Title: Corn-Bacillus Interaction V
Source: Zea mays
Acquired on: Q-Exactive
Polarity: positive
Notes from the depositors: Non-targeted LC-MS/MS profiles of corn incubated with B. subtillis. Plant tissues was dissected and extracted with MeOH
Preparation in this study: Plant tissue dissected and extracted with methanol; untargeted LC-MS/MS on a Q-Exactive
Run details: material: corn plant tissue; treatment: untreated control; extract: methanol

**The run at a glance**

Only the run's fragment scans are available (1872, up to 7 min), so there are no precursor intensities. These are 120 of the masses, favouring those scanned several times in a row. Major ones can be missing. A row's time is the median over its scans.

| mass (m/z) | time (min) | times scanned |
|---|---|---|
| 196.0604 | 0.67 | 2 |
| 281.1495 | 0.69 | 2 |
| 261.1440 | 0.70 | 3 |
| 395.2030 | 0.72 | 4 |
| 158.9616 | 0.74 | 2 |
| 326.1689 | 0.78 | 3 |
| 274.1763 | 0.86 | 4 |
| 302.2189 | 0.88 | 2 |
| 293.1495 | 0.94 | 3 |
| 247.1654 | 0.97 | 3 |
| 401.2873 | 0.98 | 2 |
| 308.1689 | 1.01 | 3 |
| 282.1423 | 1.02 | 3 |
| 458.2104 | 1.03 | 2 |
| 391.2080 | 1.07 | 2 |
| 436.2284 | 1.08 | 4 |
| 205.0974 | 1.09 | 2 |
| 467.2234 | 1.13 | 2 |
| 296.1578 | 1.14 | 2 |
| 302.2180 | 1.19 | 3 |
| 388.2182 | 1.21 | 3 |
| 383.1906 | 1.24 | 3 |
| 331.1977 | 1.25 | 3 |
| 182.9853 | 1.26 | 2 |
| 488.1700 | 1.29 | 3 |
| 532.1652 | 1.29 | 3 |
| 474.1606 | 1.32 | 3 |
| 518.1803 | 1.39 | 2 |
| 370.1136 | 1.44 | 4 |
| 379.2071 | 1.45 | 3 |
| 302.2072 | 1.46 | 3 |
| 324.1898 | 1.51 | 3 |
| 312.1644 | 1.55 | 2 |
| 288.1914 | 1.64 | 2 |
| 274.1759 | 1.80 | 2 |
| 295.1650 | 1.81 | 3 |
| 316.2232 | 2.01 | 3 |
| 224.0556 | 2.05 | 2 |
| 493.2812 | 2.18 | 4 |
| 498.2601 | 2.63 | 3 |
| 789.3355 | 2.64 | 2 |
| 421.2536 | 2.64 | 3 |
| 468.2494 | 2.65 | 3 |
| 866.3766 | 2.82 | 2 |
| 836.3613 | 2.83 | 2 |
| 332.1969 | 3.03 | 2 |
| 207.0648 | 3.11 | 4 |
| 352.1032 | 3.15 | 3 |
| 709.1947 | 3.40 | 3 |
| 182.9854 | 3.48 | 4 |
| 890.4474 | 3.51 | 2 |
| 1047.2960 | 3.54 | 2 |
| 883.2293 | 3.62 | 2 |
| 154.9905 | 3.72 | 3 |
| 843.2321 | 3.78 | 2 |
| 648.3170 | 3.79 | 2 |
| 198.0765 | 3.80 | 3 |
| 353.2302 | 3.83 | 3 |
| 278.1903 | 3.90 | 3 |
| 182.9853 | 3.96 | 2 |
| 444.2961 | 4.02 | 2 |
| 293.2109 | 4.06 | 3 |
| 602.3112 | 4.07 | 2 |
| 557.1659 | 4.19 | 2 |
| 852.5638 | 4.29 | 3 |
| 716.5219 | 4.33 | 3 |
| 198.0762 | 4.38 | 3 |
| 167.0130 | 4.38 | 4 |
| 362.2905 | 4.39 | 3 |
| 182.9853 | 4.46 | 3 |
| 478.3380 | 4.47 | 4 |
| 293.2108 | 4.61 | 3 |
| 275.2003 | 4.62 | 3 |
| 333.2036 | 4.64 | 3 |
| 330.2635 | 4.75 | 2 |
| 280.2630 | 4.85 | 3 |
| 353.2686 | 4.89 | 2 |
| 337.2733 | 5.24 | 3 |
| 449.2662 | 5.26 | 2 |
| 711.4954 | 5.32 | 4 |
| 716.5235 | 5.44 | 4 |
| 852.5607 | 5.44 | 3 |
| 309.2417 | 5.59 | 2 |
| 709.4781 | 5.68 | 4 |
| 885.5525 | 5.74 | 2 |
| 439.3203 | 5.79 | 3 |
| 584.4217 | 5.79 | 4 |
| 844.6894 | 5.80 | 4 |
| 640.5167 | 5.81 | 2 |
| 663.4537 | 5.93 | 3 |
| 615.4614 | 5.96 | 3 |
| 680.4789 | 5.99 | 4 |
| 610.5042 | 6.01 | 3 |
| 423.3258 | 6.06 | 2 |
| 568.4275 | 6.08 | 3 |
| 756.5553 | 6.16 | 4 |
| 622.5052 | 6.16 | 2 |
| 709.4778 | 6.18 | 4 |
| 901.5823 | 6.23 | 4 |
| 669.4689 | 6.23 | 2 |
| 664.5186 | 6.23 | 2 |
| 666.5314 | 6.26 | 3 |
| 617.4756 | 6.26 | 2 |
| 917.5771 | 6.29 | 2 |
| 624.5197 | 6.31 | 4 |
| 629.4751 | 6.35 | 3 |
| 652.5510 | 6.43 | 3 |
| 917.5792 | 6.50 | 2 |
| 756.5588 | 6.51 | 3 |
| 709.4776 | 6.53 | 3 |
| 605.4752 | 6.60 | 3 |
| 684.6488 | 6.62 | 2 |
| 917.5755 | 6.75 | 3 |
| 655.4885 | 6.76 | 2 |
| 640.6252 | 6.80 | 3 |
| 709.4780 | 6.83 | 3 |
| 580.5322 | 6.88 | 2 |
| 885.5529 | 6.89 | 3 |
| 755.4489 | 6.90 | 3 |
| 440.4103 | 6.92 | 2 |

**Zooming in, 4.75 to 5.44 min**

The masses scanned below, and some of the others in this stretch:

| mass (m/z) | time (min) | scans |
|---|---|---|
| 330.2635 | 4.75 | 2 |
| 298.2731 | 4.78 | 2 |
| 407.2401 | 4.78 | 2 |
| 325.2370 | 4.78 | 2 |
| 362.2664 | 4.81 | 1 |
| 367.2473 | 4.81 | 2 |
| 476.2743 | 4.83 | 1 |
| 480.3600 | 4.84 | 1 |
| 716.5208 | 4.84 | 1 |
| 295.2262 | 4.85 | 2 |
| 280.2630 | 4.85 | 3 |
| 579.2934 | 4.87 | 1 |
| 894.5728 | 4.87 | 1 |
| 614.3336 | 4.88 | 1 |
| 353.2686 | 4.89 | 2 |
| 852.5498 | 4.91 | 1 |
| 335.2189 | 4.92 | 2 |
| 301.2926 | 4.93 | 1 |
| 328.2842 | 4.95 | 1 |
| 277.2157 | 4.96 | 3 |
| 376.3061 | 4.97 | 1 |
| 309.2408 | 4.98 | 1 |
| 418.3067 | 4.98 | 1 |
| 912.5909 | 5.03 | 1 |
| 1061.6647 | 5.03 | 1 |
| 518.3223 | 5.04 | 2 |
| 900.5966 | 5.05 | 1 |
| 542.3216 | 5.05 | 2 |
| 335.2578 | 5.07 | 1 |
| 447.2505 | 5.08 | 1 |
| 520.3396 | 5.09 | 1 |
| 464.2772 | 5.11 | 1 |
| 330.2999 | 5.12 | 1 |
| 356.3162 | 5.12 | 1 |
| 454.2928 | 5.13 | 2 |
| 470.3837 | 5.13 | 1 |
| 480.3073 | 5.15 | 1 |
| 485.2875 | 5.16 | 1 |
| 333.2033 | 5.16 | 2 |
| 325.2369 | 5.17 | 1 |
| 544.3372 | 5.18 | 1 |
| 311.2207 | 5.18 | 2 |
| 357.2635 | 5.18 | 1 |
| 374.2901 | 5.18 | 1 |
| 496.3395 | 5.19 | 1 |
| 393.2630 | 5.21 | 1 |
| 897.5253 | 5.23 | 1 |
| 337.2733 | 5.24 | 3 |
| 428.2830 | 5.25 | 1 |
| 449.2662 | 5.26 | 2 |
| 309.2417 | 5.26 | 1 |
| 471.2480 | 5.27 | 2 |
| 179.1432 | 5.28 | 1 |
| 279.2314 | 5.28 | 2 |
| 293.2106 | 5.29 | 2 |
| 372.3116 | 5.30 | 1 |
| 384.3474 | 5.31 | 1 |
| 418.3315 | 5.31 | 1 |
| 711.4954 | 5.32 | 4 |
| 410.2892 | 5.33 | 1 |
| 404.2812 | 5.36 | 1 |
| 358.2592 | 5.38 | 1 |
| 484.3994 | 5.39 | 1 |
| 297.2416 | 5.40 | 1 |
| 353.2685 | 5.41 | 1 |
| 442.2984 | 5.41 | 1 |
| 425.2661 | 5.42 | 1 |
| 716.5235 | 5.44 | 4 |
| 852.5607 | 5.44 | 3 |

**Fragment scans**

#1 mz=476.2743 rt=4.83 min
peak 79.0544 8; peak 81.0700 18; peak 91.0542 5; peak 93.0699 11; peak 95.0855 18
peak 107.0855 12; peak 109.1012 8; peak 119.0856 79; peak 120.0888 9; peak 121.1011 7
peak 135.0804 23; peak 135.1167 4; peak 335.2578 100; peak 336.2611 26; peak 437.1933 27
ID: LPE 18:3, C23H42NO7P, [M+H]+; lysophosphatidylethanolamine by its class-specific fragments.
Peaks: 79.0544 C6H7+; 81.0700 C6H9+; 91.0542 C7H7+; 93.0699 C7H9+; 95.0855 C7H11+; 107.0855 C8H11+; 109.1012 C8H13+; 119.0856 C9H11+; 121.1011 C9H13+; 135.0804 C9H11O+; 135.1167 C10H15+; 335.2578 C21H35O3+

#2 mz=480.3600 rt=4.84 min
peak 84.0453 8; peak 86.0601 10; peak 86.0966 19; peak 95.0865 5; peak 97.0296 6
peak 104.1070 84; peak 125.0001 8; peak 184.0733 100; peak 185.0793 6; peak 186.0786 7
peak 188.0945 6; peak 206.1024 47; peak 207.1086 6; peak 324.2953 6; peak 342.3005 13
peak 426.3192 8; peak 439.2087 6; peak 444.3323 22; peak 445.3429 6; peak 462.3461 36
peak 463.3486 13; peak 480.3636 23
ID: Small ions: 104.1070 C5H14NO+, 95.0865 C7H11+, 86.0966 C5H12N+, 86.0601 C4H8NO+, 84.0453 C4H6NO+. Often a marker: 104.1070 (choline); isomers are possible.

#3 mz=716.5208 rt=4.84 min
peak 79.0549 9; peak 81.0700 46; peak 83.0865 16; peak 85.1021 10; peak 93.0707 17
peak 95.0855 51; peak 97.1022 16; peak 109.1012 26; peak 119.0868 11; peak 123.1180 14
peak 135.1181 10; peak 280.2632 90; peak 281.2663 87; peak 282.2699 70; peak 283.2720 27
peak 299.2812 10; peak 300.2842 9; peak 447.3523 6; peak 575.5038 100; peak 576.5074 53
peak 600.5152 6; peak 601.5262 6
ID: [M+H]+ of PE 34:2, C39H74NO8P (rule-based lipid annotation).
Peaks: 79.0549 C6H7+; 81.0700 C6H9+; 83.0865 C6H11+; 85.1021 C6H13+; 93.0707 C7H9+; 95.0855 C7H11+; 109.1012 C8H13+; 280.2632 C18H34NO+; 575.5038 C37H67O4+; 600.5152 C35H71NO4P+

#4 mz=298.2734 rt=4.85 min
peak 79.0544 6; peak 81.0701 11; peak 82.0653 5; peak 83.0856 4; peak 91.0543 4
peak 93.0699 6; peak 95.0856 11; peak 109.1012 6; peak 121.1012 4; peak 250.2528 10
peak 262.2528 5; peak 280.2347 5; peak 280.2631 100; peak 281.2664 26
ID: Tentatively the lipid SPB 18:2;O2 (C18H35NO2, [M+H]+). (p = 0.61).
Peaks: 79.0544 C6H7+; 81.0701 C6H9+; 82.0653 C5H8N+; 83.0856 C6H11+; 91.0543 C7H7+; 93.0699 C7H9+; 95.0856 C7H11+; 109.1012 C8H13+; 121.1012 C9H13+; 250.2528 C17H32N+ (CH4O2 lost); 262.2528 C18H32N+ (2 H2O lost); 280.2631 C18H34NO+ (H2O lost)

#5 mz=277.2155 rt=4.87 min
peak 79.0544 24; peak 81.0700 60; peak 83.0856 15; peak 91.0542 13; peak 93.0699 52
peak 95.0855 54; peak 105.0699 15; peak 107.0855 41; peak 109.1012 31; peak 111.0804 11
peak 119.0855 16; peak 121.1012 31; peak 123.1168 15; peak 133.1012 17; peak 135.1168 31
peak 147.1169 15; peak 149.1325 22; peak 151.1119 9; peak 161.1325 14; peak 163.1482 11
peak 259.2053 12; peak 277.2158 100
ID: Ion formula C18H29O2+; adduct and structure open. (p = 1.00).
Peaks: 79.0544 C6H7+; 81.0700 C6H9+; 83.0856 C6H11+; 91.0542 C7H7+; 93.0699 C7H9+; 95.0855 C7H11+; 105.0699 C8H9+; 107.0855 C8H11+; 109.1012 C8H13+; 111.0804 C7H11O+; 119.0855 C9H11+; 121.1012 C9H13+; 123.1168 C9H15+; 133.1012 C10H13+; 135.1168 C10H15+; 147.1169 C11H15+; 149.1325 C11H17+; 151.1119 C10H15O+; 161.1325 C12H17+; 163.1482 C12H19+; 259.2053 C18H27O+ (H2O lost); 277.2158 precursor

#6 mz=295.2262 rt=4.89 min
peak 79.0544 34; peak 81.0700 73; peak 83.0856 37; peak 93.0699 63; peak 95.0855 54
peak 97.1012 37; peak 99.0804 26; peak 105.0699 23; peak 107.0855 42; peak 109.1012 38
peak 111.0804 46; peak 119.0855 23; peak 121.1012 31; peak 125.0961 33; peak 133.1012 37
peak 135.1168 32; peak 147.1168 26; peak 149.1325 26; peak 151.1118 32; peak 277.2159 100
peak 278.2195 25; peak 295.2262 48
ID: Ion formula C18H31O3+; adduct and structure open. (p = 1.00).
Peaks: 79.0544 C6H7+; 81.0700 C6H9+; 83.0856 C6H11+; 93.0699 C7H9+; 95.0855 C7H11+; 97.1012 C7H13+; 99.0804 C6H11O+; 105.0699 C8H9+; 107.0855 C8H11+; 109.1012 C8H13+; 111.0804 C7H11O+; 119.0855 C9H11+; 121.1012 C9H13+; 125.0961 C8H13O+; 133.1012 C10H13+; 135.1168 C10H15+; 147.1168 C11H15+; 149.1325 C11H17+; 151.1118 C10H15O+; 277.2159 C18H29O2+ (H2O lost); 295.2262 precursor

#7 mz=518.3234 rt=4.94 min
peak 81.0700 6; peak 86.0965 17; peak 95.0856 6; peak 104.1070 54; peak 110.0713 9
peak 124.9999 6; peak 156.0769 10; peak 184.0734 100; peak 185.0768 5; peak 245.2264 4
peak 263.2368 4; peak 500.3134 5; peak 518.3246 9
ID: Fragments are those of a lysophosphatidylcholine. Mass fits LPC 18:3, C26H48NO7P, as [M+H]+.
Peaks: 81.0700 C6H9+; 86.0965 C5H12N+; 95.0856 C7H11+; 104.1070 C5H14NO+; 124.9999 C2H6O4P+; 184.0734 C5H15NO4P+; 245.2264 C18H29+; 263.2368 C18H31O+; 500.3134 C26H47NO6P+ (H2O lost); 518.3246 precursor

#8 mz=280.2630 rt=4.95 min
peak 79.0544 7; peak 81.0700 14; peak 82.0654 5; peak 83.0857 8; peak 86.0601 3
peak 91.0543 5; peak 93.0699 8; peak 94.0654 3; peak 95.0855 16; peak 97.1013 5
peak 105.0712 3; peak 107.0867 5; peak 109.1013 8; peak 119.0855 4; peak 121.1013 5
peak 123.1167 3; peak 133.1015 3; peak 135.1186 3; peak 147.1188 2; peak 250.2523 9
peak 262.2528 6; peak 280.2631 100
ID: Elutes with scan 4, and the two masses fit one molecule, C18H35NO2, as [M+H]+ there and [M+H-H2O]+ here. The ion is then C18H34NO+.
Peaks: 79.0544 C6H7+; 81.0700 C6H9+; 82.0654 C5H8N+; 83.0857 C6H11+; 86.0601 C4H8NO+; 91.0543 C7H7+; 93.0699 C7H9+; 94.0654 C6H8N+; 95.0855 C7H11+; 97.1013 C7H13+; 109.1013 C8H13+; 119.0855 C9H11+; 121.1013 C9H13+; 123.1167 C9H15+; 133.1015 C10H13+; 250.2523 C17H32N+ (CH2O lost); 262.2528 C18H32N+ (H2O lost); 280.2631 precursor

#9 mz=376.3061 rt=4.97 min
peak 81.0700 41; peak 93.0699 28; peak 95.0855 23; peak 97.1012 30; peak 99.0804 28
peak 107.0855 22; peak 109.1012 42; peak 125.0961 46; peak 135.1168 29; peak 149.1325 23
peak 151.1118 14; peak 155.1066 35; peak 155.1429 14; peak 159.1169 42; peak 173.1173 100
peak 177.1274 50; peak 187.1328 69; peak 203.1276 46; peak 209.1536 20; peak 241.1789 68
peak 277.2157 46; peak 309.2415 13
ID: C20H42NO5+; most likely C20H38O5 as [M+NH4]+. No structure assigned. (p = 0.96).
Peaks: 81.0700 C6H9+; 93.0699 C7H9+; 95.0855 C7H11+; 97.1012 C7H13+; 99.0804 C6H11O+; 107.0855 C8H11+; 109.1012 C8H13+; 125.0961 C8H13O+; 135.1168 C10H15+; 149.1325 C11H17+; 151.1118 C10H15O+; 155.1066 C9H15O2+; 155.1429 C10H19O+; 159.1169 C12H15+; 173.1173 C9H17O3+; 177.1274 C12H17O+; 187.1328 C10H19O3+; 203.1276 C10H19O4+; 277.2157 C18H29O2+; 309.2415 C19H33O3+

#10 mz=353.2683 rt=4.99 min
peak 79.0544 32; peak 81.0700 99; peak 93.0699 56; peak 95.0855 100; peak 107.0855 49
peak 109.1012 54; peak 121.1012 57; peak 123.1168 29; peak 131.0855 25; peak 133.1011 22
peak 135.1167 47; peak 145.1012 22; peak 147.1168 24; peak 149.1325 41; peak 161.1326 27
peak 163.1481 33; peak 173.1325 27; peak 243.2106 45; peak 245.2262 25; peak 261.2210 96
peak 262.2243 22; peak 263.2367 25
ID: Ion formula C21H37O4+; adduct and structure open. (p = 1.00).
Peaks: 79.0544 C6H7+; 81.0700 C6H9+; 93.0699 C7H9+; 95.0855 C7H11+; 107.0855 C8H11+; 109.1012 C8H13+; 121.1012 C9H13+; 123.1168 C9H15+; 131.0855 C10H11+; 133.1011 C10H13+; 135.1167 C10H15+; 145.1012 C11H13+; 147.1168 C11H15+; 149.1325 C11H17+; 161.1326 C12H17+; 163.1481 C12H19+; 173.1325 C13H17+; 243.2106 C18H27+; 245.2262 C18H29+; 261.2210 C18H29O+ (C3H8O3 lost); 263.2367 C18H31O+ (C3H6O3 lost)

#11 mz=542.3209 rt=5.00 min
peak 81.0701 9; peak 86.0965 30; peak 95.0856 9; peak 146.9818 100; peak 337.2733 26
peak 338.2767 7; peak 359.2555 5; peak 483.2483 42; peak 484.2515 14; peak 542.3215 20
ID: C26H50NNaO7P+; most likely C26H50NO7P as [M+Na]+. No structure assigned. (p = 0.97). Likely class: Glycerophospholipids.
Peaks: 81.0701 C6H9+; 86.0965 C5H12N+; 95.0856 C7H11+; 146.9818 C2H5NaO4P+; 359.2555 C21H36NaO3+; 483.2483 C23H41NaO7P+ (C3H9N lost); 542.3215 precursor

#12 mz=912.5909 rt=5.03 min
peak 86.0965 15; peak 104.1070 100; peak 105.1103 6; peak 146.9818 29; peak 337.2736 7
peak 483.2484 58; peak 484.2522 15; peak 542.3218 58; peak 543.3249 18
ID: Best ion formula, uncertain: C47H88NNaO12P+. This ion alone may not settle the call. (p = 0.56).
Peaks: 86.0965 C5H12N+; 104.1070 C5H14NO+; 146.9818 C2H5NaO4P+; 337.2736 C21H37O3+

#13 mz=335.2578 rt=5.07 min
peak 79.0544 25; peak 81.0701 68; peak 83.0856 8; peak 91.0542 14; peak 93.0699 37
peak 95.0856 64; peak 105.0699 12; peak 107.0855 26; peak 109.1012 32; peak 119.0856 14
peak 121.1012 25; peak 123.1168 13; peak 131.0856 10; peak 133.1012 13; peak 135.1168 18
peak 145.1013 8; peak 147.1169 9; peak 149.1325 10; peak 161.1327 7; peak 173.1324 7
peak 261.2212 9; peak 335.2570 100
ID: Ion formula C21H35O3+; adduct and structure open. (p = 1.00).
Peaks: 79.0544 C6H7+; 81.0701 C6H9+; 83.0856 C6H11+; 91.0542 C7H7+; 93.0699 C7H9+; 95.0856 C7H11+; 105.0699 C8H9+; 107.0855 C8H11+; 109.1012 C8H13+; 119.0856 C9H11+; 121.1012 C9H13+; 123.1168 C9H15+; 131.0856 C10H11+; 133.1012 C10H13+; 135.1168 C10H15+; 145.1013 C11H13+; 147.1169 C11H15+; 149.1325 C11H17+; 161.1327 C12H17+; 173.1324 C13H17+; 261.2212 C18H29O+ (C3H6O2 lost); 335.2570 precursor

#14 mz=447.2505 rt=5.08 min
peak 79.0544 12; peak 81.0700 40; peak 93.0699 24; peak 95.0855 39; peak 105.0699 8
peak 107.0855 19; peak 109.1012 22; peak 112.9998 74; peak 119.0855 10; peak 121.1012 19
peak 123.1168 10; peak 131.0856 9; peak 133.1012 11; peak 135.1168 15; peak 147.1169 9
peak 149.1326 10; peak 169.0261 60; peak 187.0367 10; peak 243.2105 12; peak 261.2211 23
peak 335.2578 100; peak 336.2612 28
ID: C22H40O7P+; most likely C22H39O7P as [M+H]+. No structure assigned. (p = 0.98).
Ranked candidates for C22H39O7P [M+H]+: CCC=CCC=CCC=CCCCCCCCC(=O)OCC(O)COP(=O)(O)OC (in silico): 0.11; CCC=CCC=CCC=CCCCCCCCC(=O)OC(CO)COP(=O)(O)OC (in silico): 0.04; other: 0.85
Peaks: 79.0544 C6H7+; 81.0700 C6H9+; 93.0699 C7H9+; 95.0855 C7H11+; 105.0699 C8H9+; 107.0855 C8H11+; 109.1012 C8H13+; 112.9998 CH6O4P+; 119.0855 C9H11+; 121.1012 C9H13+; 123.1168 C9H15+; 131.0856 C10H11+; 133.1012 C10H13+; 135.1168 C10H15+; 147.1169 C11H15+; 149.1326 C11H17+; 169.0261 C4H10O5P+; 187.0367 C4H12O6P+; 243.2105 C18H27+; 261.2211 C18H29O+; 335.2578 C21H35O3+

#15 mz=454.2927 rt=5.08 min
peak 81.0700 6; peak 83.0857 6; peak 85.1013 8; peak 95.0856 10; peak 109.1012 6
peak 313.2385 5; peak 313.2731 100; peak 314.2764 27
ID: lysophosphatidylethanolamine; LPE 16:0; C21H44NO7P; [M+H]+.
Peaks: 81.0700 C6H9+; 83.0857 C6H11+; 85.1013 C6H13+; 95.0856 C7H11+; 109.1012 C8H13+; 313.2385 C18H33O4+; 313.2731 C19H37O3+

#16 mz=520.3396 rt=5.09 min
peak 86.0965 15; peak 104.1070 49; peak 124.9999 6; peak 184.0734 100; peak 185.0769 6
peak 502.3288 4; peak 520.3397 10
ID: Comes out with scan 11, and the two masses fit one molecule, C26H50NO7P, as [M+Na]+ there and [M+H]+ here. Lipid: LPC 18:2 (C26H50NO7P, [M+H]+). The chain is known only by its carbons and double bonds.
Peaks: 86.0965 C5H12N+; 104.1070 C5H14NO+; 124.9999 C2H6O4P+; 184.0734 C5H15NO4P+; 502.3288 C26H49NO6P+ (H2O lost); 520.3397 precursor

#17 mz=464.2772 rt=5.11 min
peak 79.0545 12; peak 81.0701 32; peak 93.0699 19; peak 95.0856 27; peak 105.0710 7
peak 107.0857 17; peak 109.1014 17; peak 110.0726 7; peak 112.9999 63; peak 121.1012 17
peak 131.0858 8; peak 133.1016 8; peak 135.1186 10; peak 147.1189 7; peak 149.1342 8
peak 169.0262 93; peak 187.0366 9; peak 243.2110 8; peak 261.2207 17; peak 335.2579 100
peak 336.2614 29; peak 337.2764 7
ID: Comes out with scan 14, and the two masses fit one molecule, C22H39O7P, as [M+H]+ there and [M+NH4]+ here. The ion is then C22H43NO7P+.
Ranked candidates for C22H39O7P [M+NH4]+: CCC=CCC=CCC=CCCCCCCCC(=O)OCC(O)COP(=O)(O)OC (in silico): 0.16; CCC=CCC=CCC=CCCCCCCCC(=O)OC(CO)COP(=O)(O)OC (in silico): 0.03; other: 0.81
Peaks: 79.0545 C6H7+; 81.0701 C6H9+; 93.0699 C7H9+; 95.0856 C7H11+; 107.0857 C8H11+; 109.1014 C8H13+; 112.9999 CH6O4P+; 121.1012 C9H13+; 131.0858 C10H11+; 133.1016 C10H13+; 169.0262 C4H10O5P+; 187.0366 C4H12O6P+; 243.2110 C18H27+; 261.2207 C18H29O+; 335.2579 C21H35O3+

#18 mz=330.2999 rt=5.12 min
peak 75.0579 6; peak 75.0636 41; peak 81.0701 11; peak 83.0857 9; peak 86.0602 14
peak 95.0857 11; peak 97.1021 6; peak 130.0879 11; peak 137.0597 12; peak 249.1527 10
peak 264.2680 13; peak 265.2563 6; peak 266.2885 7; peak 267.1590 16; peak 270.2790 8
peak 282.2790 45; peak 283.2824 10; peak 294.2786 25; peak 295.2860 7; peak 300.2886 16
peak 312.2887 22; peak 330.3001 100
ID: Ion formula C19H40NO3+; adduct and structure open. (p = 0.99).
Peaks: 81.0701 C6H9+; 83.0857 C6H11+; 86.0602 C4H8NO+; 95.0857 C7H11+; 97.1021 C7H13+; 264.2680 C18H34N+; 270.2790 C17H36NO+ (C2H4O2 lost); 282.2790 C18H36NO+ (CH4O2 lost); 294.2786 C19H36NO+ (2 H2O lost); 300.2886 C18H38NO2+ (CH2O lost); 312.2887 C19H38NO2+ (H2O lost); 330.3001 precursor

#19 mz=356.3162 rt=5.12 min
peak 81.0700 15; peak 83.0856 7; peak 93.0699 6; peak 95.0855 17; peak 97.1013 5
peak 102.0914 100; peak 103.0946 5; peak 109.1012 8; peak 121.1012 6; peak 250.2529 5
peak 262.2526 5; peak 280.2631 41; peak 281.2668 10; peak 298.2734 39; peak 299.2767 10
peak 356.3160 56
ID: Best ion formula, uncertain: C21H42NO3+. (p = 0.88).
Peaks: 81.0700 C6H9+; 83.0856 C6H11+; 93.0699 C7H9+; 95.0855 C7H11+; 97.1013 C7H13+; 102.0914 C5H12NO+; 109.1012 C8H13+; 121.1012 C9H13+; 250.2529 C17H32N+; 262.2526 C18H32N+; 280.2631 C18H34NO+ (C3H8O2 lost); 298.2734 C18H36NO2+ (C3H6O lost); 356.3160 precursor

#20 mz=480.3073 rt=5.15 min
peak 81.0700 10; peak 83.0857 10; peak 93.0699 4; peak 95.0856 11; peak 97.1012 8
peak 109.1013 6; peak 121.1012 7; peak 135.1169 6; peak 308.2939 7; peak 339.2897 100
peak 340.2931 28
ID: Lipid: LPE 18:1 (C23H46NO7P, [M+H]+).
Peaks: 81.0700 C6H9+; 83.0857 C6H11+; 93.0699 C7H9+; 95.0856 C7H11+; 97.1012 C7H13+; 109.1013 C8H13+; 121.1012 C9H13+; 135.1169 C10H15+; 308.2939 C20H38NO+; 339.2897 C21H39O3+

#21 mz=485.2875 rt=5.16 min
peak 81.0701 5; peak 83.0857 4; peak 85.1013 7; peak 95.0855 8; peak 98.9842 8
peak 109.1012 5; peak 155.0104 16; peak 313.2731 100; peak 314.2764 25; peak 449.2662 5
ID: C22H45O9P, seen as [M+H]+: LPG 16:0. Branching and the place of the chain on the backbone are not determined.
Peaks: 109.1012 C8H13+; 155.0104 C3H8O5P+; 313.2731 C19H37O3+; 449.2662 C22H42O7P+ (2 H2O lost)

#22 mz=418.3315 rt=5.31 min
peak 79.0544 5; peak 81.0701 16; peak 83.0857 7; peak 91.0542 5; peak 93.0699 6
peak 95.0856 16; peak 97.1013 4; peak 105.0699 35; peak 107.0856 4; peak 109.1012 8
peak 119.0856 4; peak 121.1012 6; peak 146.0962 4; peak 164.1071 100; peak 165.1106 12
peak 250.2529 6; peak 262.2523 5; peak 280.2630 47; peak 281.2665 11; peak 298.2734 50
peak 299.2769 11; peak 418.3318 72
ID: Ion formula C26H44NO3+; adduct and structure open. (p = 0.99).
Peaks: 79.0544 C6H7+; 81.0701 C6H9+; 83.0857 C6H11+; 91.0542 C7H7+; 93.0699 C7H9+; 95.0856 C7H11+; 97.1013 C7H13+; 105.0699 C8H9+; 107.0856 C8H11+; 109.1012 C8H13+; 119.0856 C9H11+; 121.1012 C9H13+; 146.0962 C10H12N+; 164.1071 C10H14NO+; 250.2529 C17H32N+; 262.2523 C18H32N+; 280.2630 C18H34NO+; 298.2734 C18H36NO2+; 418.3318 precursor

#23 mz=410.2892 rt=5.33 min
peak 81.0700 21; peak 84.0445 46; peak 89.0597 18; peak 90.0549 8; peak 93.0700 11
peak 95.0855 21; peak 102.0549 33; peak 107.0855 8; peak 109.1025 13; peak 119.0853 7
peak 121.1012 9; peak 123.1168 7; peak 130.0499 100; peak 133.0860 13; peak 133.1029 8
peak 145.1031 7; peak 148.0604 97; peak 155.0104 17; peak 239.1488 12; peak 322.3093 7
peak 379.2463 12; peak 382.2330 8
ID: C23H40NO5+; most likely C23H39NO5 as [M+H]+. No structure assigned. (p = 0.96).
Peaks: 81.0700 C6H9+; 84.0445 C4H6NO+; 90.0549 C3H8NO2+; 93.0700 C7H9+; 95.0855 C7H11+; 102.0549 C4H8NO2+; 107.0855 C8H11+; 119.0853 C9H11+; 121.1012 C9H13+; 123.1168 C9H15+; 130.0499 C5H8NO3+; 148.0604 C5H10NO4+; 322.3093 C21H40NO+ (C2O4 lost); 379.2463 C22H35O5+ (CH5N lost)

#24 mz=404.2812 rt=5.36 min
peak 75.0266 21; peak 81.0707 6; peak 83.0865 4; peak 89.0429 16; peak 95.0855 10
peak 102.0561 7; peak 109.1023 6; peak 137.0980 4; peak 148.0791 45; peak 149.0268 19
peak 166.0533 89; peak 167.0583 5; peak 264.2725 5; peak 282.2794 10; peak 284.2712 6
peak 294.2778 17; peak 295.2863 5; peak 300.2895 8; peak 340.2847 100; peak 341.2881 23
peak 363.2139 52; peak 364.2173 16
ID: C21H42NO4S+; most likely C21H41NO4S as [M+H]+. No structure assigned. (p = 0.91).
Ranked candidates for C21H41NO4S [M+H]+: 2-(hexadecanoylamino)-4-methylsulfinylbutanoic acid, CCCCCCCCCCCCCCCC(=O)NC(CCS(C)=O)C(=O)O (in silico): 0.14; other: 0.86
Peaks: 75.0266 C3H7S+; 81.0707 C6H9+; 83.0865 C6H11+; 89.0429 C4H9S+; 95.0855 C7H11+; 148.0791 C6H14NOS+; 149.0268 C5H9O3S+; 166.0533 C5H12NO3S+; 282.2794 C18H36NO+; 294.2778 C19H36NO+; 300.2895 C18H38NO2+; 340.2847 C20H38NO3+ (CH4OS lost)

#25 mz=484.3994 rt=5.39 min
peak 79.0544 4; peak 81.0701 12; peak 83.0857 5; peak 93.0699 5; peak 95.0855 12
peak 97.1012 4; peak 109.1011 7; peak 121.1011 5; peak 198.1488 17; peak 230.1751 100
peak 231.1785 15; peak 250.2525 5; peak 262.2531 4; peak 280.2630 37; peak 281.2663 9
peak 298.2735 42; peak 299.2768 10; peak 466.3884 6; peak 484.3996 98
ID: Best ion formula, uncertain: C28H54NO5+. (p = 0.78).
Peaks: 79.0544 C6H7+; 81.0701 C6H9+; 83.0857 C6H11+; 93.0699 C7H9+; 95.0855 C7H11+; 97.1012 C7H13+; 109.1011 C8H13+; 121.1011 C9H13+; 198.1488 C11H20NO2+; 230.1751 C12H24NO3+; 250.2525 C17H32N+; 262.2531 C18H32N+; 280.2630 C18H34NO+; 298.2735 C18H36NO2+; 466.3884 C28H52NO4+ (H2O lost); 484.3996 precursor

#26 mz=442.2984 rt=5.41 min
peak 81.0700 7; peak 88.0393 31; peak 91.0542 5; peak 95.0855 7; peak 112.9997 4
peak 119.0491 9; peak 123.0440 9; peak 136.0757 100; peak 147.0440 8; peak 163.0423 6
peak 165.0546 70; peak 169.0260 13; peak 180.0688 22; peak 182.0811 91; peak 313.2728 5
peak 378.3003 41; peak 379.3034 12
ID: Formula only (level 4): ion C24H44NO4S+; adduct uncertain.
Peaks: 81.0700 C6H9+; 88.0393 C3H6NO2+; 91.0542 C7H7+; 95.0855 C7H11+; 119.0491 C8H7O+; 123.0440 C7H7O2+; 136.0757 C8H10NO+; 147.0440 C9H7O2+; 163.0423 C6H11O3S+; 165.0546 C9H9O3+; 180.0688 C6H14NO3S+; 182.0811 C9H12NO3+; 313.2728 C19H37O3+; 378.3003 C23H40NO3+ (CH4OS lost)

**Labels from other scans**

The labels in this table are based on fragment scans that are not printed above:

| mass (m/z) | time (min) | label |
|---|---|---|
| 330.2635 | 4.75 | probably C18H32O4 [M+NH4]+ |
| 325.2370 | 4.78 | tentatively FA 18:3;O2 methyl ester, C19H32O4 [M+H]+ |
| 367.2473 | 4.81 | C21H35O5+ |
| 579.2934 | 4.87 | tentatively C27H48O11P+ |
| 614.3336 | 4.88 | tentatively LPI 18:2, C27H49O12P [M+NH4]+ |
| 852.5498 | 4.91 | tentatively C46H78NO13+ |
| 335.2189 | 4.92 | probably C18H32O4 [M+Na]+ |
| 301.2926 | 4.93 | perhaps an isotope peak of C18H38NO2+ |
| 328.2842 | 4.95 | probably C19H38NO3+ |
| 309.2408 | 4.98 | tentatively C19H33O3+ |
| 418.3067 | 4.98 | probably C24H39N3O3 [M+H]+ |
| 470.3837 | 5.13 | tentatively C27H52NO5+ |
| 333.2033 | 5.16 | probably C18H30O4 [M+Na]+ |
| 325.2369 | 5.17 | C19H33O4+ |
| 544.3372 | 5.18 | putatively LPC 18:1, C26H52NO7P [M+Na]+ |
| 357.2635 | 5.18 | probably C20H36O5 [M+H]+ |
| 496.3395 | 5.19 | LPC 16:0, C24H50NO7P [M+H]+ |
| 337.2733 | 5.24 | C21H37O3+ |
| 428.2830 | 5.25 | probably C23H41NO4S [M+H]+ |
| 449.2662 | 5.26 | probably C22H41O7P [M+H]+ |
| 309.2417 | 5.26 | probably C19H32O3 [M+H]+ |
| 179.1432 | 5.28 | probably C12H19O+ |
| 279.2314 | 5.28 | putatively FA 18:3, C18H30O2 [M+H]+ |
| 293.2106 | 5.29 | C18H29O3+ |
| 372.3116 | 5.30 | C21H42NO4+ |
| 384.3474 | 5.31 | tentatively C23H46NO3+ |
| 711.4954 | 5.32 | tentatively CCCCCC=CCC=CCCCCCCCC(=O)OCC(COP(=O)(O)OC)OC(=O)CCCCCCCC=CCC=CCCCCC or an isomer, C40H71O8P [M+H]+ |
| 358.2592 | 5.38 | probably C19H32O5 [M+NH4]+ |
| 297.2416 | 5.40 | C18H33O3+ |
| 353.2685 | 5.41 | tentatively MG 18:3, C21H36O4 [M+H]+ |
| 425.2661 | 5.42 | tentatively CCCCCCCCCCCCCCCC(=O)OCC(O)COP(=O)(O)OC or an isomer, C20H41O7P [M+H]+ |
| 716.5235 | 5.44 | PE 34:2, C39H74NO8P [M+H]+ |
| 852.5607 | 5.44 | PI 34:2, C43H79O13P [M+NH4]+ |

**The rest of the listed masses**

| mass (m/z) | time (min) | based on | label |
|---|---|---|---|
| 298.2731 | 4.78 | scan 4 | tentatively SPB 18:2;O2, C18H35NO2 [M+H]+ |
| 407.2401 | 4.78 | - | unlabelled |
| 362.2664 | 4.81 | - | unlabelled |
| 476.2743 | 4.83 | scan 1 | LPE 18:3, C23H42NO7P [M+H]+ |
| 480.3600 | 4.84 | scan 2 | unlabelled |
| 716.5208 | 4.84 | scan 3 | PE 34:2, C39H74NO8P [M+H]+ |
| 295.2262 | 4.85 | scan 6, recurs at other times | C18H31O3+ (perhaps background, or a peak's tail) |
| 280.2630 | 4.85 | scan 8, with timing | probably [M+H-H2O]+ of the molecule that gives 298.2731 (tentatively SPB 18:2;O2) |
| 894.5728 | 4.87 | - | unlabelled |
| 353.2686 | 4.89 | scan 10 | C21H37O4+ |
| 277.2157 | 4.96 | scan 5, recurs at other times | C18H29O2+ (perhaps background, or a peak's tail) |
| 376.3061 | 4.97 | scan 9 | probably C20H38O5 [M+NH4]+ |
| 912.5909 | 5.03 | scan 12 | tentatively C47H88NNaO12P+ |
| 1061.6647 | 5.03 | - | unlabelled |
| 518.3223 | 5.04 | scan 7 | LPC 18:3, C26H48NO7P [M+H]+ |
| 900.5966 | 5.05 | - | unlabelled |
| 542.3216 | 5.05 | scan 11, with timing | probably [M+Na]+ of the molecule that gives 520.3396 (LPC 18:2) |
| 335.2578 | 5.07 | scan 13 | C21H35O3+ |
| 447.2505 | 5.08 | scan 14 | probably C22H39O7P [M+H]+ |
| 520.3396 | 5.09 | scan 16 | LPC 18:2, C26H50NO7P [M+H]+ |
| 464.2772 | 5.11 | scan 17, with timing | probably [M+NH4]+ of the molecule that gives 447.2505 (C22H39O7P) |
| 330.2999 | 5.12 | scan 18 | C19H40NO3+ |
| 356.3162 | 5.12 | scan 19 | tentatively C21H42NO3+ |
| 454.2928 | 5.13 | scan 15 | LPE 16:0, C21H44NO7P [M+H]+ |
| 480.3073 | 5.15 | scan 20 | LPE 18:1, C23H46NO7P [M+H]+ |
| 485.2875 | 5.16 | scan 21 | putatively LPG 16:0, C22H45O9P [M+H]+ |
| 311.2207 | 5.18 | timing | probably [M+H]+ of the molecule that gives 333.2033 (C18H30O4) |
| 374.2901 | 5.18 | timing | probably [M+NH4]+ of the molecule that gives 357.2635 (C20H36O5) |
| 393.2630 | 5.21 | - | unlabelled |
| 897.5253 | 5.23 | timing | probably [2M+H]+ of the molecule that gives 449.2662 (C22H41O7P) |
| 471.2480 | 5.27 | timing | probably [M+Na]+ of the molecule that gives 449.2662 (C22H41O7P) |
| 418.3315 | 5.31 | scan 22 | C26H44NO3+ |
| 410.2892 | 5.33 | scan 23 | probably C23H39NO5 [M+H]+ |
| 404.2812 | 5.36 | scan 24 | probably C21H41NO4S [M+H]+ |
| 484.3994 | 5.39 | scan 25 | tentatively C28H54NO5+ |
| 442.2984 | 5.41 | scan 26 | C24H44NO4S+ |

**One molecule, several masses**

- At 4.78 min, 2 masses probably come from one molecule, tentatively SPB 18:2;O2 (C18H35NO2): 298.2731 [M+H]+ and 280.2630 [M+H-H2O]+.
- At 5.08 min, 2 masses probably come from one molecule, C22H39O7P: 447.2505 [M+H]+ and 464.2772 [M+NH4]+.
- At 5.09 min, 2 masses probably come from one molecule, LPC 18:2 (C26H50NO7P): 520.3396 [M+H]+ and 542.3216 [M+Na]+.
- At 5.16 min, 2 masses probably come from one molecule, C18H30O4: 333.2033 [M+Na]+ and 311.2207 [M+H]+.
- At 5.18 min, 2 masses probably come from one molecule, C20H36O5: 357.2635 [M+H]+ and 374.2901 [M+NH4]+.
- At 5.26 min, 3 masses probably come from one molecule, C22H41O7P: 449.2662 [M+H]+, 471.2480 [M+Na]+ and 897.5253 [2M+H]+.